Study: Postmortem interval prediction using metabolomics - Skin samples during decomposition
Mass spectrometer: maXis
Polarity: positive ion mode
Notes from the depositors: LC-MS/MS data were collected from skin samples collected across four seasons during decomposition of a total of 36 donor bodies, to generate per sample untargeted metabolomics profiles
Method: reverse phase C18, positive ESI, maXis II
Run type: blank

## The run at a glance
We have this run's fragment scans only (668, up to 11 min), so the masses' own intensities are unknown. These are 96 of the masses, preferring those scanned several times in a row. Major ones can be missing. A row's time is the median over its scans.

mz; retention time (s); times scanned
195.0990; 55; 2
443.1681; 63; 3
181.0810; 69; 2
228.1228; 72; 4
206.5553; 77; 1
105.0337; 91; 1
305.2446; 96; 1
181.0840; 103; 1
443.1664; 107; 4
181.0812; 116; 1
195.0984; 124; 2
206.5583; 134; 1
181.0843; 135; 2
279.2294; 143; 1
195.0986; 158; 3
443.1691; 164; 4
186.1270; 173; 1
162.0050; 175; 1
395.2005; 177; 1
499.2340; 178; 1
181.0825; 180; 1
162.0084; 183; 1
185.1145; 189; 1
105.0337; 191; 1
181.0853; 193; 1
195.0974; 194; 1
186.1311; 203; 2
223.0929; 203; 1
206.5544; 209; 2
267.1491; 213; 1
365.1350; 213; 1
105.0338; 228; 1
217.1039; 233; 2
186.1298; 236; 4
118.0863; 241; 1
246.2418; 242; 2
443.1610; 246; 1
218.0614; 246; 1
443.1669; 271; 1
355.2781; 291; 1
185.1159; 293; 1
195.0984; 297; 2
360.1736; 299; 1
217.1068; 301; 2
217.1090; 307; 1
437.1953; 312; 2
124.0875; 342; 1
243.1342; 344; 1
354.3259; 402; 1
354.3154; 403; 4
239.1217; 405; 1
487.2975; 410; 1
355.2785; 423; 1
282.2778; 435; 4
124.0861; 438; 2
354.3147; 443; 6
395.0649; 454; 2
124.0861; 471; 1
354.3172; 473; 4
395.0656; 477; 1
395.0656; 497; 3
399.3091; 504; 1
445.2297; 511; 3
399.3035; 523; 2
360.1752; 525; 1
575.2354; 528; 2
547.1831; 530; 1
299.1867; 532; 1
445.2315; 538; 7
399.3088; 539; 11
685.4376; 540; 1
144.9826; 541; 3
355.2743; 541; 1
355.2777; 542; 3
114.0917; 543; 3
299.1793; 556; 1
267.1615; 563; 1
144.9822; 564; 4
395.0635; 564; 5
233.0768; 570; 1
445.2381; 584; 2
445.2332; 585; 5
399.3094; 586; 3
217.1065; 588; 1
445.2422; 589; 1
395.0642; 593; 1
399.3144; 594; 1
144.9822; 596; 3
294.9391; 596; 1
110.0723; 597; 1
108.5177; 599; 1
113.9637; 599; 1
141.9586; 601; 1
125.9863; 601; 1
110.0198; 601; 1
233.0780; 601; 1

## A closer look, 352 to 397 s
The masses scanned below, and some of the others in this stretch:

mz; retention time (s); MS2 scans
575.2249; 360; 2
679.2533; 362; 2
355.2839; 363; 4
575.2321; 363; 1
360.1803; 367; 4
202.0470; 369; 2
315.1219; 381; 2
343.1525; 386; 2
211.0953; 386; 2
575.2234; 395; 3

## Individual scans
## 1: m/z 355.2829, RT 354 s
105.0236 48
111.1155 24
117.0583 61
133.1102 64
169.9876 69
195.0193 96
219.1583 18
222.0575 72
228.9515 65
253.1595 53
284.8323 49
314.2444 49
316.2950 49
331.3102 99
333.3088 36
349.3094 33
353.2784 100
Best ion formula, uncertain: C21H39O4+. This scan alone may not settle the call. Much of the strong signal is not assigned to this ion.

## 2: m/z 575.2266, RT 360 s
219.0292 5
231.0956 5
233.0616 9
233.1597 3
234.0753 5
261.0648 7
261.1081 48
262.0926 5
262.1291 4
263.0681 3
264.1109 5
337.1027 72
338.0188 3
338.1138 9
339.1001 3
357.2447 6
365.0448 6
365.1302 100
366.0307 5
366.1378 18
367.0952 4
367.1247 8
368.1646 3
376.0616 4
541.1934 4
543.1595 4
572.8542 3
C31H36NaO9+; most likely C31H36O9 as [M+Na]+. No structure assigned.
Fragment ions:
- 219.0292: C11H7O5+
- 261.1081: C13H18NaO4+
- 337.1027: C18H18NaO5+
- 357.2447: C23H33O3+
- 367.0952: C22H16NaO4+

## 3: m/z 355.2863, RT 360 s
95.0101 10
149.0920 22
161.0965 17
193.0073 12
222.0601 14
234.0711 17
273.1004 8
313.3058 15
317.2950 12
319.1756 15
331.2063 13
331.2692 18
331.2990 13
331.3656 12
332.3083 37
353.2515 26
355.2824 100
Best ion formula, uncertain: C21H39O4+. This scan alone may not settle the call. Much of the strong signal is not assigned to this ion.

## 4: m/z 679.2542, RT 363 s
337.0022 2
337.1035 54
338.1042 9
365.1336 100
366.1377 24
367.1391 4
Tentative formulas, best first: C28H43N2O17+, score 0.11; C31H44NaO15+, score 0.10. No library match.

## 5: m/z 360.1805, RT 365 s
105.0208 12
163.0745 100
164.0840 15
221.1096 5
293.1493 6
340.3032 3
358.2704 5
Tentatively Di(propylene glycol) dibenzoate, CC(COCC(C)OC(=O)c1ccccc1)OC(=O)c1ccccc1 or a related isomer (C20H22O5, [M+NH4]+). Likely class: Benzene and substituted derivatives. This scan alone may not settle the call.
Chance of each structure for C20H22O5 [M+NH4]+:
- Di(propylene glycol) dibenzoate, CC(COCC(C)OC(=O)c1ccccc1)OC(=O)c1ccccc1 0.28
- 2-(2-benzoyloxypropoxy)propyl benzoate, CC(COC(=O)c1ccccc1)OCC(C)OC(=O)c1ccccc1 0.11
- 3-(3-benzoyloxypropoxy)propyl benzoate, O=C(OCCCOCCCOC(=O)c1ccccc1)c1ccccc1 0.08
- 2-(1-benzoyloxypropan-2-yloxy)propyl benzoate, CC(COC(=O)c1ccccc1)OC(C)COC(=O)c1ccccc1 0.06
- not listed 0.47
Fragment ions:
- 163.0745: C10H11O2+

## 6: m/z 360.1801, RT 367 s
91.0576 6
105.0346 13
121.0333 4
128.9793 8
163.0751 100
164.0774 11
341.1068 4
[M+NH4]+ of C20H22O5; best candidate, uncertain: Di(propylene glycol) dibenzoate, CC(COCC(C)OC(=O)c1ccccc1)OC(=O)c1ccccc1.
Chance of each structure for C20H22O5 [M+NH4]+:
- Di(propylene glycol) dibenzoate, CC(COCC(C)OC(=O)c1ccccc1)OC(=O)c1ccccc1 0.62
- 2-(2-benzoyloxypropoxy)propyl benzoate, CC(COC(=O)c1ccccc1)OCC(C)OC(=O)c1ccccc1 0.14
- 2-(1-benzoyloxypropan-2-yloxy)propyl benzoate, CC(COC(=O)c1ccccc1)OC(C)COC(=O)c1ccccc1 0.06
- 3-(3-benzoyloxypropoxy)propyl benzoate, O=C(OCCCOCCCOC(=O)c1ccccc1)c1ccccc1 0.04
- not listed 0.14
Fragment ions:
- 105.0346: C7H5O+
- 163.0751: C10H11O2+

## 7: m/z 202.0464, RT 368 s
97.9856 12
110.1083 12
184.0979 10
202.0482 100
Best ion formula, uncertain: C9H9NNaO3+.

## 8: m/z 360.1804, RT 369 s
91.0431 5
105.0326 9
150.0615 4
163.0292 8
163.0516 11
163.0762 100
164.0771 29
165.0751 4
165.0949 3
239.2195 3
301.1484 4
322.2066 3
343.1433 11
[M+NH4]+ of C20H22O5; best candidate, uncertain: Di(propylene glycol) dibenzoate, CC(COCC(C)OC(=O)c1ccccc1)OC(=O)c1ccccc1.
Chance of each structure for C20H22O5 [M+NH4]+:
- Di(propylene glycol) dibenzoate, CC(COCC(C)OC(=O)c1ccccc1)OC(=O)c1ccccc1 0.60
- 2-(2-benzoyloxypropoxy)propyl benzoate, CC(COC(=O)c1ccccc1)OCC(C)OC(=O)c1ccccc1 0.14
- 2-(1-benzoyloxypropan-2-yloxy)propyl benzoate, CC(COC(=O)c1ccccc1)OC(C)COC(=O)c1ccccc1 0.06
- 3-(3-benzoyloxypropoxy)propyl benzoate, O=C(OCCCOCCCOC(=O)c1ccccc1)c1ccccc1 0.04
- not listed 0.16
Fragment ions:
- 105.0326: C7H5O+
- 163.0762: C10H11O2+

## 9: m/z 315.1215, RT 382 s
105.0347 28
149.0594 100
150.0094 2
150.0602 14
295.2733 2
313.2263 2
Likely Diethylene glycol dibenzoate, O=C(OCCOCCOC(=O)c1ccccc1)c1ccccc1 (C18H18O5, [M+H]+).
Chance of each structure for C18H18O5 [M+H]+:
- Diethylene glycol dibenzoate, O=C(OCCOCCOC(=O)c1ccccc1)c1ccccc1 0.84
- not listed 0.16
Fragment ions:
- 105.0347: C7H5O+ benzoyl
- 149.0594: C9H9O2+

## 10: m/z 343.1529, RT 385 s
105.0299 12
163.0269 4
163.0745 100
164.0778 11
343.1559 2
Tentatively Di(propylene glycol) dibenzoate, CC(COCC(C)OC(=O)c1ccccc1)OC(=O)c1ccccc1 or a related isomer (C20H22O5, [M+H]+). This scan alone may not settle the call.
Chance of each structure for C20H22O5 [M+H]+:
- Di(propylene glycol) dibenzoate, CC(COCC(C)OC(=O)c1ccccc1)OC(=O)c1ccccc1 0.35
- 2-(2-benzoyloxypropoxy)propyl benzoate, CC(COC(=O)c1ccccc1)OCC(C)OC(=O)c1ccccc1 0.08
- 3-(3-benzoyloxypropoxy)propyl benzoate, O=C(OCCCOCCCOC(=O)c1ccccc1)c1ccccc1 0.04
- not listed 0.53
Fragment ions:
- 163.0745: C10H11O2+
- 343.1559: precursor

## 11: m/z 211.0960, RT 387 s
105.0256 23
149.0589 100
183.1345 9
C11H15O4+; most likely C11H14O4 as [M+H]+. No structure assigned.
Chance of each structure for C11H14O4 [M+H]+:
- 2-(2-Hydroxyethoxy)ethyl benzoate, O=C(OCCOCCO)c1ccccc1 0.37
- 2-hydroxyethyl 4-ethoxybenzoate, CCOc1ccc(C(=O)OCCO)cc1 (in silico) 0.03
- not listed 0.60
Fragment ions:
- 149.0589: C9H9O2+ loss of C2H6O2

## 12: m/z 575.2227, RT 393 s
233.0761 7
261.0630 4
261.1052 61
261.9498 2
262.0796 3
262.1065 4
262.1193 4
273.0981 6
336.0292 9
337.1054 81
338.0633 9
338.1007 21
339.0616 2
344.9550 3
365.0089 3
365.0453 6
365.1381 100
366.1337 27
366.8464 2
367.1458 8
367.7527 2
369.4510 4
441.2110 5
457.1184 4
C31H36NaO9+; most likely C31H36O9 as [M+Na]+. No structure assigned.
Fragment ions:
- 233.0761: C11H14NaO4+
- 261.0630: C10H13O8+
- 273.0981: C12H17O7+

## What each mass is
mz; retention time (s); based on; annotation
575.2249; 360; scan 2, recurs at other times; probably C31H36O9 [M+Na]+ (perhaps background, or a peak's tail)
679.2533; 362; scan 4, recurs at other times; unknown (perhaps background, or a peak's tail)
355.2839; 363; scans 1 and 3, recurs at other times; tentatively C21H39O4+ (the spectrum may be mixed) (perhaps background, or a peak's tail)
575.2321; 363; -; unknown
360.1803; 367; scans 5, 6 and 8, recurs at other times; tentatively Di(propylene glycol) dibenzoate or an isomer, C20H22O5 [M+NH4]+, usually a lab contaminant (perhaps background, or a peak's tail)
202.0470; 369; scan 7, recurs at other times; tentatively C9H9NNaO3+ (perhaps background, or a peak's tail)
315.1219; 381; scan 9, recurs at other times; likely Diethylene glycol dibenzoate, C18H18O5 [M+H]+, usually a lab contaminant (perhaps background, or a peak's tail)
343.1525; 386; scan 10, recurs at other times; tentatively Di(propylene glycol) dibenzoate or an isomer, C20H22O5 [M+H]+, usually a lab contaminant (perhaps background, or a peak's tail)
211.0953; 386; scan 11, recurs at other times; probably C11H14O4 [M+H]+ (perhaps background, or a peak's tail)
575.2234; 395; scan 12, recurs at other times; probably C31H36O9 [M+Na]+ (perhaps background, or a peak's tail)